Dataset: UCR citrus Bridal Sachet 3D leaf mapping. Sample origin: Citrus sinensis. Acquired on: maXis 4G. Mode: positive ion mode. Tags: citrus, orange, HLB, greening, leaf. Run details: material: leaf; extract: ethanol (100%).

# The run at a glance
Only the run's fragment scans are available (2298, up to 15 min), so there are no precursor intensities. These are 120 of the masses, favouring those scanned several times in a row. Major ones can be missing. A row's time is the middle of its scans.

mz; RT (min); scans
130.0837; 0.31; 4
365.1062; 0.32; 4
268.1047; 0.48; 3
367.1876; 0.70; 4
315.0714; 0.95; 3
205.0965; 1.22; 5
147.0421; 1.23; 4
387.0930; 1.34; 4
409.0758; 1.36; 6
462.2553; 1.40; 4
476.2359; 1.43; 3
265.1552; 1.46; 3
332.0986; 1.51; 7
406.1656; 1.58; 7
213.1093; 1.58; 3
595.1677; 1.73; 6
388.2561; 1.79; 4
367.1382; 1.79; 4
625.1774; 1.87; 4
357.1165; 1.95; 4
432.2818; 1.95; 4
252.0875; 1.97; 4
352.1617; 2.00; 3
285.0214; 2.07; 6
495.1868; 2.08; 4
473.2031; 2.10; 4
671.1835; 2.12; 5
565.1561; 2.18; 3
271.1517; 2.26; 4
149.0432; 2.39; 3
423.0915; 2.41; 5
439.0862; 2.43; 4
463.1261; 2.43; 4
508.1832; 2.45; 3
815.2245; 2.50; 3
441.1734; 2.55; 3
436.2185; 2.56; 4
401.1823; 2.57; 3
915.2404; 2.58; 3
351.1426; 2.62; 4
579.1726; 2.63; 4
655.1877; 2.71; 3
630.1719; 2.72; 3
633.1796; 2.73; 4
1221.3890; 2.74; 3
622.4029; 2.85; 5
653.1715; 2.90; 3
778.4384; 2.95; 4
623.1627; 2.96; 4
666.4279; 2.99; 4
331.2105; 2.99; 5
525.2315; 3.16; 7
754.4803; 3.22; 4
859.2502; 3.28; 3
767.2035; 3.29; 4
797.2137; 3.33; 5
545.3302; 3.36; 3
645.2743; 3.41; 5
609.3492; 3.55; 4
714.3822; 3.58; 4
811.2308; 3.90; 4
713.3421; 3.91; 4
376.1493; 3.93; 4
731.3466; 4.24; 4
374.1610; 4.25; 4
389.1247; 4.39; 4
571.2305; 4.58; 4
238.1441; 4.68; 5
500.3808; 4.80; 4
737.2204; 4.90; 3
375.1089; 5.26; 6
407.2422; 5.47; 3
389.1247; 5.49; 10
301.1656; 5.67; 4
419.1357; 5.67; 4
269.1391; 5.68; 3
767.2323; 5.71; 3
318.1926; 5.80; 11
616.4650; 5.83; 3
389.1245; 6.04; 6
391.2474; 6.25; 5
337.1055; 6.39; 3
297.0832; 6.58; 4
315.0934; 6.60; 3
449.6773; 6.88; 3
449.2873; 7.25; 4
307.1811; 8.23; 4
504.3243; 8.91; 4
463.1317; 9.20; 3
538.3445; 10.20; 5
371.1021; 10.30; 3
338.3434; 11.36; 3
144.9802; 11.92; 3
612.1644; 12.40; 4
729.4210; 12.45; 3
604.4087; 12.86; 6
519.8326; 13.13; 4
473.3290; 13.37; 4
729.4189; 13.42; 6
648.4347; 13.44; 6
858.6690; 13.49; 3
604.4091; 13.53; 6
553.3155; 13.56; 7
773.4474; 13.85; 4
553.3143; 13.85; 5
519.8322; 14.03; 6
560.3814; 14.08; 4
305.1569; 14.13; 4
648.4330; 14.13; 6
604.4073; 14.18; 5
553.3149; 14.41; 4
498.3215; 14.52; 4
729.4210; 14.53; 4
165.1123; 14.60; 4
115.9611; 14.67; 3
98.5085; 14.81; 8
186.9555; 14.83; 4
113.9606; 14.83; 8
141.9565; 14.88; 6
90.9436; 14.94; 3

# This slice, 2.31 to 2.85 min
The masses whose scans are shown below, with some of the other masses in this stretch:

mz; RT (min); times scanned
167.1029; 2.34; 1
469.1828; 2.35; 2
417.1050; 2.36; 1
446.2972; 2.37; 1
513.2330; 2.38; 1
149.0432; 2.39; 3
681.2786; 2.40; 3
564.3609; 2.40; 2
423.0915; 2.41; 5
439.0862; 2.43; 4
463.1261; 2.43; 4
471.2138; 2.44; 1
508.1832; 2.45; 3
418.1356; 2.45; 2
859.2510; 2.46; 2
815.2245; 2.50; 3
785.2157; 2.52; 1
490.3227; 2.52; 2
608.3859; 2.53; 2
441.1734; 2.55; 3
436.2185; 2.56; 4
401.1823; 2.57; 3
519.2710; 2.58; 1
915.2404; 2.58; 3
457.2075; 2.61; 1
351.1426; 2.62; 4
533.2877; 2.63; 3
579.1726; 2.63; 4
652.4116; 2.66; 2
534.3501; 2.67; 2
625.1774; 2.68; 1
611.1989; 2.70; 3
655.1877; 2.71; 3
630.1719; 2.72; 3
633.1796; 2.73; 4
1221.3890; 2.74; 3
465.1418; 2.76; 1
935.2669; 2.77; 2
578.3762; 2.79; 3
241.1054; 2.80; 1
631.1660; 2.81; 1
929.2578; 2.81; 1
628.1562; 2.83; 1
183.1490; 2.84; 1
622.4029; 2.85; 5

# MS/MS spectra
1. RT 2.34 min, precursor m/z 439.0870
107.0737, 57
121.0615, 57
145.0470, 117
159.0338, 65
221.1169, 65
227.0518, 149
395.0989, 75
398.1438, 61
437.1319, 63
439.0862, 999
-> Ion formula probably C17H20NaO12+. Another ion of the same compound would help confirm this.

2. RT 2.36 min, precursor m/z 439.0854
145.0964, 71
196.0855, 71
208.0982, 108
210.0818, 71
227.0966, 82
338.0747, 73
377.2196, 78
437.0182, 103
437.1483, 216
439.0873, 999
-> Composition C17H20NaO12+; not identified further. Another ion of the same compound would help confirm this.

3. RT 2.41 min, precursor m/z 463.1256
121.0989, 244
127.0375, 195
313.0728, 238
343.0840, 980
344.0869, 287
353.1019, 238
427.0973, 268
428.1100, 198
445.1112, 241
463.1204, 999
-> Ion formula probably C22H23O11+.

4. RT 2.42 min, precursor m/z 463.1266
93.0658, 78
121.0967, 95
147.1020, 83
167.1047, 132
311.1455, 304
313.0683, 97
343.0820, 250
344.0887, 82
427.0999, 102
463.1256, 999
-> Composition C22H23O11+; not identified further. This scan alone may not settle the call.

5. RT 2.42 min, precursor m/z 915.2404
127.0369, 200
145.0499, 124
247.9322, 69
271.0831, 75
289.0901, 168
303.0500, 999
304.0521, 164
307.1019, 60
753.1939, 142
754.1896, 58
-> Likely formula C39H46O25 ([M+H]+, ion C39H47O25+). (p = 0.87).
Annotated peaks:
  145.0499 C6H9O4+
  289.0901 C12H17O8+
  303.0500 C15H11O7+
  307.1019 C12H19O9+

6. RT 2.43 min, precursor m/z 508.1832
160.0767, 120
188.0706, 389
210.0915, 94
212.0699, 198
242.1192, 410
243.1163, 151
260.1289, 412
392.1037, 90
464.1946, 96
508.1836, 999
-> Likely formula C24H29NO11 ([M+H]+, ion C24H30NO11+). This scan alone may not settle the call. (p = 0.86).
Annotated peaks:
  188.0706 C11H10NO2+
  210.0915 C14H12NO+
  212.0699 C13H10NO2+
  243.1163 C19H15+
  260.1289 C15H18NO3+
  508.1836 precursor

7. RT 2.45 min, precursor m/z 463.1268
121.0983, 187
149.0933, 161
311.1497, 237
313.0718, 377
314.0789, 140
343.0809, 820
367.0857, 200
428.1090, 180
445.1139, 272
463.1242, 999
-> Ion formula probably C22H23O11+. (p = 0.76).
Annotated peaks:
  313.0718 C17H13O6+
  343.0809 C18H15O7+
  445.1139 C22H21O10+
  463.1242 precursor

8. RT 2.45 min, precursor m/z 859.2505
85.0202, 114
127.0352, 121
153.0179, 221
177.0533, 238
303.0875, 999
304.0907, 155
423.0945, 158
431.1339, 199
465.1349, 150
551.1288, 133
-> Ion formula probably C37H47O23+. (p = 0.61).
Annotated peaks:
  153.0179 C7H5O4+
  177.0533 C10H9O3+
  303.0875 C16H15O6+
  551.1288 C14H31O22+

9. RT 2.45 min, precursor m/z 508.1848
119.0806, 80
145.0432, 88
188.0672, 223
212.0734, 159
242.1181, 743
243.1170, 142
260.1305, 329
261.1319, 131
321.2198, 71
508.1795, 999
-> Likely formula C24H29NO11 ([M+H]+, ion C24H30NO11+). This scan alone may not settle the call. (p = 0.84).
Annotated peaks:
  242.1181 C15H16NO2+
  243.1170 C19H15+
  508.1795 precursor

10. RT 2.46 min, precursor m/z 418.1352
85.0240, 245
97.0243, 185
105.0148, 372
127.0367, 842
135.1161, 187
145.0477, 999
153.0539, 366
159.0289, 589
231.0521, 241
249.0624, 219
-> Ion formula probably C17H24NO11+. This scan alone may not settle the call. (p = 0.82).
Annotated peaks:
  135.1161 C10H15+
  145.0477 C6H9O4+
  153.0539 C8H9O3+
  159.0289 C6H7O5+

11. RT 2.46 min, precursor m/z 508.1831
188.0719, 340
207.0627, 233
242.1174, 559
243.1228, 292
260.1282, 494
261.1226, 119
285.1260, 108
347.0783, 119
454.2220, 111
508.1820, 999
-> Likely formula C24H29NO11 ([M+H]+, ion C24H30NO11+). This scan alone may not settle the call. (p = 0.86).
Annotated peaks:
  207.0627 C11H11O4+
  242.1174 C15H16NO2+
  243.1228 C12H19O5+
  260.1282 C15H18NO3+
  285.1260 C21H17O+
  508.1820 precursor

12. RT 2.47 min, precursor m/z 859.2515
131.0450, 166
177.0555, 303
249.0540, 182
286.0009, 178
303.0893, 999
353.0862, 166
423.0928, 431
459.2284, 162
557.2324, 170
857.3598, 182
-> Ion formula probably C37H47O23+. This scan alone may not settle the call. (p = 0.78).
Annotated peaks:
  177.0555 C10H9O3+
  249.0540 C16H9O3+
  303.0893 C9H19O11+
  353.0862 C16H17O9+
  459.2284 C33H31O2+
  557.2324 C30H37O10+

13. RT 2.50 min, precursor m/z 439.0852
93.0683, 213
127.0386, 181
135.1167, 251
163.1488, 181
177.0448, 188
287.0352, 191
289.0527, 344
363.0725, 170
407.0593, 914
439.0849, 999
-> Precursor loses CH4O to 407.0593. Small ions: 163.1488 C12H19+, 135.1167 C10H15+.

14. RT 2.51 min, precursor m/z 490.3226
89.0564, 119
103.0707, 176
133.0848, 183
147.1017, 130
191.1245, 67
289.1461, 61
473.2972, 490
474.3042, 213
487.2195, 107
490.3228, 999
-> Tentatively COCCOCCOCCOCCOCCOCCOCCOCCOCCOCCO (C21H44O11, [M+NH4]+). This scan alone may not settle the call. (p = 0.66).
Annotated peaks:
  133.0848 C6H13O3+
  147.1017 C7H15O3+
  473.2972 C21H45O11+
  490.3228 precursor
Ranked candidates for C21H44O11 [M+NH4]+:
  COCCOCCOCCOCCOCCOCCOCCOCCOCCOCCO 0.66
  none of these 0.34

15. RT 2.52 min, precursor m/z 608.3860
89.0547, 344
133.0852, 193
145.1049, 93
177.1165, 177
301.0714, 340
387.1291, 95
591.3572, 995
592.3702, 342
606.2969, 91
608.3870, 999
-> Ion formula probably C26H58NO14+. This scan alone may not settle the call.

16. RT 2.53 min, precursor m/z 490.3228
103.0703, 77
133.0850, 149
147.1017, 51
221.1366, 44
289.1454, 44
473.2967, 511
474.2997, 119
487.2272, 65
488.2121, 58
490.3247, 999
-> Tentatively COCCOCCOCCOCCOCCOCCOCCOCCOCCOCCO (C21H44O11, [M+NH4]+). This scan alone may not settle the call. (p = 0.66).
Annotated peaks:
  133.0850 C6H13O3+
  147.1017 C7H15O3+
  221.1366 C10H21O5+
  473.2967 C21H45O11+
  490.3247 precursor
Ranked candidates for C21H44O11 [M+NH4]+:
  COCCOCCOCCOCCOCCOCCOCCOCCOCCOCCO 0.66
  none of these 0.34

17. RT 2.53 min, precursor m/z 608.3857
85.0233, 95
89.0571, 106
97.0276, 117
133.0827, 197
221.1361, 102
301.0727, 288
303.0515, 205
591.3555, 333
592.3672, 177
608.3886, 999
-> Ion formula probably C26H58NO14+. This scan alone may not settle the call.

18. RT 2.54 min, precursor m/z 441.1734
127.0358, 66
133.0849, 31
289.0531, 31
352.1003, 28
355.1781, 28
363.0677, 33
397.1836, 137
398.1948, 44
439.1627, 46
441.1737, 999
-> Ion formula probably C19H30NaO10+. This scan alone may not settle the call.

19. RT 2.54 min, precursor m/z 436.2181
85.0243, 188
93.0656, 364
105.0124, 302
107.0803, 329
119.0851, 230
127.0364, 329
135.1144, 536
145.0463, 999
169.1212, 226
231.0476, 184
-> Ion formula probably C19H34NO10+. Some main peaks are unassigned, so the spectrum may be mixed.

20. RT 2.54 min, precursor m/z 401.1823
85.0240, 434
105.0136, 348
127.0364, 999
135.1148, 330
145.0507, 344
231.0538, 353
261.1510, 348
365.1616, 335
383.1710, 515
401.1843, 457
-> Ion formula probably C19H29O9+. This scan alone may not settle the call. Some main peaks are unassigned, so the spectrum may be mixed.

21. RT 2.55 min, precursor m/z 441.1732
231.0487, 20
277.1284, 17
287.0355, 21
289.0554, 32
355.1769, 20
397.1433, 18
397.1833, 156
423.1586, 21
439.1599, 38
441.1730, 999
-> Ion formula probably C19H30NaO10+. (p = 0.59).
Annotated peaks:
  277.1284 C12H21O7+
  287.0355 C9H12NaO9+
  289.0554 C11H13O9+
  355.1769 C18H27O7+
  397.1433 C17H26NaO9+
  397.1833 C18H30NaO8+
  423.1586 C19H28NaO9+
  441.1730 precursor

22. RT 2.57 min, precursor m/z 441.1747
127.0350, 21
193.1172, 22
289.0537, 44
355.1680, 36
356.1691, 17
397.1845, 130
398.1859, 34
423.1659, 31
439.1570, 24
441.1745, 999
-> Ion formula probably C19H30NaO10+. This scan alone may not settle the call. (p = 0.82).
Annotated peaks:
  127.0350 C4H8NaO3+
  355.1680 C16H28NaO7+
  397.1845 C18H30NaO8+
  441.1745 precursor

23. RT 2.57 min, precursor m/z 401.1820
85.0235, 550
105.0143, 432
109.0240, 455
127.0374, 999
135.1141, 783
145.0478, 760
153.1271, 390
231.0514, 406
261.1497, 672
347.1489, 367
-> Likely formula C19H28O9 ([M+H]+, ion C19H29O9+). (p = 0.77).
Annotated peaks:
  127.0374 C6H7O3+
  145.0478 C6H9O4+
  153.1271 C10H17O+
  261.1497 C16H21O3+
  347.1489 C19H23O6+

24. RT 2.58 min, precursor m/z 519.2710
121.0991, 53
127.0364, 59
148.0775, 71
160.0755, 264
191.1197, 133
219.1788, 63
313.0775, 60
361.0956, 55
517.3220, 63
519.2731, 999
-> Likely formula C27H38N2O8 ([M+H]+, ion C27H39N2O8+). This scan alone may not settle the call. (p = 0.72).
Annotated peaks:
  160.0755 C10H10NO+
  519.2731 precursor

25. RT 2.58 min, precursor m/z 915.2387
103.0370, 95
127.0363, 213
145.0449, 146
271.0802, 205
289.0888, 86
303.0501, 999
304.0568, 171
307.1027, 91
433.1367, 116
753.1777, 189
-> Likely formula C39H46O25 ([M+H]+, ion C39H47O25+). (p = 0.87).
Annotated peaks:
  103.0370 C4H7O3+
  271.0802 C12H15O7+
  289.0888 C12H17O8+
  303.0501 C15H11O7+
  307.1027 C12H19O9+
  753.1777 C33H37O20+

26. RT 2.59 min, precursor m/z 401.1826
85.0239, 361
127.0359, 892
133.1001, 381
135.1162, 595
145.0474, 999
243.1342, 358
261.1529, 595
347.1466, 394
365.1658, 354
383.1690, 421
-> Composition C19H29O9+; not identified further. This scan alone may not settle the call. Some main peaks are unassigned, so the spectrum may be mixed.

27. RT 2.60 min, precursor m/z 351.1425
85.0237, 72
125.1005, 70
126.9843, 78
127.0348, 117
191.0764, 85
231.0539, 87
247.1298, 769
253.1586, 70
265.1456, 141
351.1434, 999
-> Ion formula probably C16H24NaO7+. This scan alone may not settle the call. (p = 0.73).
Annotated peaks:
  127.0348 C4H8NaO3+
  351.1434 precursor

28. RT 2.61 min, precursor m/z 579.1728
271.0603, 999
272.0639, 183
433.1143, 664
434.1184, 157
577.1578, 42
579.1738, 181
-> Tentatively Isorhoifolin, CC1OC(OCC2OC(Oc3cc(O)c4c(=O)cc(-c5ccc(O)cc5)oc4c3)C(O)C(O)C2O)C(O)C(O)C1O or a related isomer (C27H30O14, [M+H]+). (p = 0.68).
Annotated peaks:
  271.0603 C15H11O5+
  433.1143 C21H21O10+
  579.1738 precursor

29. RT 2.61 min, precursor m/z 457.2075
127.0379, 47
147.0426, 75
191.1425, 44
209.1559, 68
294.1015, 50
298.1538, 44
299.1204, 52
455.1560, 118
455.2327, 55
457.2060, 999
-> Ion formula probably C22H33O10+. Another ion of the same compound would help confirm this.

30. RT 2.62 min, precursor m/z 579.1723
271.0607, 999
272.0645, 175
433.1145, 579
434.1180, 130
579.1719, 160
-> Tentatively Isorhoifolin, CC1OC(OCC2OC(Oc3cc(O)c4c(=O)cc(-c5ccc(O)cc5)oc4c3)C(O)C(O)C2O)C(O)C(O)C1O or a related isomer (C27H30O14, [M+H]+). (p = 0.68).
Annotated peaks:
  271.0607 C15H11O5+
  433.1145 C21H21O10+
  579.1719 precursor

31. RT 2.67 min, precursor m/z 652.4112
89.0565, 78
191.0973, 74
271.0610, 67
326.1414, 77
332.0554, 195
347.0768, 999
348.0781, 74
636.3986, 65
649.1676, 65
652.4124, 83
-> Ion formula probably C28H62NO15+. This scan alone may not settle the call.

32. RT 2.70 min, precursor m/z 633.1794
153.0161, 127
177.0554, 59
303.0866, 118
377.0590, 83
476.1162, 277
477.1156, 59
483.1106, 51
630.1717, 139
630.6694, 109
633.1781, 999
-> [M+Na]+ of C28H34O15; probably COc1cc(C2CC(=O)c3c(O)cc(OC4OC(CO)C(O)C(O)C4OC4OC(C)C(O)C(O)C4O)cc3O2)ccc1O or a near isomer. (p = 0.78).
Annotated peaks:
  177.0554 C10H9O3+
  303.0866 C16H15O6+
  377.0590 C19H14NaO7+
  633.1781 precursor

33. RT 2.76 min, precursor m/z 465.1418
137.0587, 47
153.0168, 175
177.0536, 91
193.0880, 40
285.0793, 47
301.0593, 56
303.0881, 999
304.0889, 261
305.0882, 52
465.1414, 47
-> Likely formula C22H24O11 ([M+H]+, ion C22H25O11+).

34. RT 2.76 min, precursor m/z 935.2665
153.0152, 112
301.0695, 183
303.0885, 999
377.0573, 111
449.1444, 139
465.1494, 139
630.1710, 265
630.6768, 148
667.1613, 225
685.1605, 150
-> Ion formula probably C39H51O26+. (p = 0.77).
Annotated peaks:
  301.0695 C16H13O6+
  303.0885 C9H19O11+

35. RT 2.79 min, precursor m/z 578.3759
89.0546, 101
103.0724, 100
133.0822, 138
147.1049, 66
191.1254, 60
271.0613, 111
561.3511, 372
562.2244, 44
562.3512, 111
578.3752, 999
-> [M+NH4]+ of C25H52O13, probably COCCOCCOCCOCCOCCOCCOCCOCCOCCOCCOCCOCCO.

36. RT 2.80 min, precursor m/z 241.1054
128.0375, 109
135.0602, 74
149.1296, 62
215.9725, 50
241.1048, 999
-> Composition C10H18NaO5+; not identified further. Another ion of the same compound would help confirm this.

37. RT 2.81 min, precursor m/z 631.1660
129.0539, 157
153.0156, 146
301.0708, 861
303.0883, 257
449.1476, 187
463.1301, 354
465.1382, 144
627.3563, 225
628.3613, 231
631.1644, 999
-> Ion formula probably C28H32NaO15+. This scan alone may not settle the call. (p = 0.84).
Annotated peaks:
  129.0539 C6H9O3+
  153.0156 C5H6NaO4+
  301.0708 C16H13O6+
  303.0883 C9H19O11+
  463.1301 C24H24NaO8+
  631.1644 precursor
Ranked candidates for C28H32O15 [M+Na]+:
  Diosmin, COc1ccc(-c2cc(=O)c3c(O)cc(OC4OC(COC5OC(C)C(O)C(O)C5O)C(O)C(O)C4O)cc3o2)cc1O 0.19
  Cc1cc(O)c2c(=O)c(OC3OC(COC4OC(C)C(O)C(O)C4O)C(O)C(O)C3O)c(-c3ccc(O)c(O)c3)oc2c1 0.05
  Cc1ccc(-c2oc3cc(O)cc(O)c3c(=O)c2OC2OC(COC3OC(C)C(O)C(O)C3O)C(O)C(O)C2O)cc1O 0.04
  Hispidulin 7-O-neohesperidoside, COc1c(OC2OC(COC3OC(C)C(O)C(O)C3O)C(O)C(O)C2O)cc2oc(-c3ccc(O)cc3)cc(=O)c2c1O 0.03
  4',5,7-trihydroxy-3-methoxyflavone-7-O-rutinoside, COc1c(-c2ccc(O)cc2)oc2cc(OC3OC(COC4OC(C)C(O)C(O)C4O)C(O)C(O)C3O)cc(O)c2c1=O 0.03
  none of these 0.66

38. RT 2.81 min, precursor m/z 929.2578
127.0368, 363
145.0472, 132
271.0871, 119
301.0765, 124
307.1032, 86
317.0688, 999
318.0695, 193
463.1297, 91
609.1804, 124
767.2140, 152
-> Likely formula C40H52O27 ([M+H-2H2O]+, ion C40H49O25+). (p = 0.75).
Annotated peaks:
  301.0765 C9H17O11+
  307.1032 C12H19O9+
  317.0688 C9H17O12+

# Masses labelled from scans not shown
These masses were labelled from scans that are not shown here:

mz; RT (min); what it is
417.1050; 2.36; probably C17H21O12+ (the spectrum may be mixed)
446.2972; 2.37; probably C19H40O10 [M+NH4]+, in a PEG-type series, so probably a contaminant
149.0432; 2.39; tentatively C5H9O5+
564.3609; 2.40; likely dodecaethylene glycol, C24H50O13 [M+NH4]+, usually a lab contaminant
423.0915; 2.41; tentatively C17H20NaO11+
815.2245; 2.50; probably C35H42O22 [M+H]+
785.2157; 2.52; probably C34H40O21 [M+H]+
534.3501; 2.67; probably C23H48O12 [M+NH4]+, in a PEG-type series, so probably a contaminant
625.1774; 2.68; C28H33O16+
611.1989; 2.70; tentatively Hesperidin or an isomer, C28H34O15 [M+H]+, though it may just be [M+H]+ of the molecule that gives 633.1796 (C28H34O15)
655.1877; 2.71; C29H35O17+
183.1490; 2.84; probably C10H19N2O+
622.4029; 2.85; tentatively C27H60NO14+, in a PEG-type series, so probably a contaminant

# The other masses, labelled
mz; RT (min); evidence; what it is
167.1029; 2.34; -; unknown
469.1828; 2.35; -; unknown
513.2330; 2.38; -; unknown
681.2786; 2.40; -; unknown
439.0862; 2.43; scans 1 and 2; tentatively C17H20NaO12+
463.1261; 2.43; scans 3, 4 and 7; tentatively C22H23O11+
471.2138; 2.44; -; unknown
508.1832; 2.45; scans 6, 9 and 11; probably C24H29NO11 [M+H]+
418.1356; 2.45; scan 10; tentatively C17H24NO11+
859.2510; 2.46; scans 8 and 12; tentatively C37H47O23+
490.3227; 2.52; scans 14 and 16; tentatively COCCOCCOCCOCCOCCOCCOCCOCCOCCOCCO, C21H44O11 [M+NH4]+, usually a lab contaminant
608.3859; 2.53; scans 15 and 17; tentatively C26H58NO14+
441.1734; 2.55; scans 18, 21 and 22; tentatively C19H30NaO10+
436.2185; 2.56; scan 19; tentatively C19H34NO10+ (the spectrum may be mixed)
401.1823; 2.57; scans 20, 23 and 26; probably C19H28O9 [M+H]+
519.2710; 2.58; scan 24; probably C27H38N2O8 [M+H]+
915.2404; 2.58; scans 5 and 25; probably C39H46O25 [M+H]+
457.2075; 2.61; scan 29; tentatively C22H33O10+
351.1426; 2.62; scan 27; tentatively C16H24NaO7+
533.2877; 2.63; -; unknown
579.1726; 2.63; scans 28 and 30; tentatively Isorhoifolin or an isomer, C27H30O14 [M+H]+
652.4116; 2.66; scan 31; tentatively C28H62NO15+
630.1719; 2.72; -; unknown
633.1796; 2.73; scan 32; likely COc1cc(C2CC(=O)c3c(O)cc(OC4OC(CO)C(O)C(O)C4OC4OC(C)C(O)C(O)C4O)cc3O2)ccc1O or an isomer, C28H34O15 [M+Na]+
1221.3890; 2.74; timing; probably [2M+H]+ of the molecule that gives 633.1796 (C28H34O15)
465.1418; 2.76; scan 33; probably C22H24O11 [M+H]+
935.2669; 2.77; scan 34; tentatively C39H51O26+
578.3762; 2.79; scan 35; likely COCCOCCOCCOCCOCCOCCOCCOCCOCCOCCOCCOCCO, C25H52O13 [M+NH4]+, usually a lab contaminant
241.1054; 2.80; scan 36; probably C10H18NaO5+
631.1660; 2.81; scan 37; tentatively C28H32NaO15+
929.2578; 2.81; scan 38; probably C40H52O27 [M+H-2H2O]+
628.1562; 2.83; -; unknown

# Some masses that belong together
- At 2.73 min, 2 masses probably come from one molecule, likely COc1cc(C2CC(=O)c3c(O)cc(OC4OC(CO)C(O)C(O)C4OC4OC(C)C(O)C(O)C4O)cc3O2)ccc1O or an isomer (C28H34O15): 633.1796 [M+Na]+ and 1221.3890 [2M+H]+.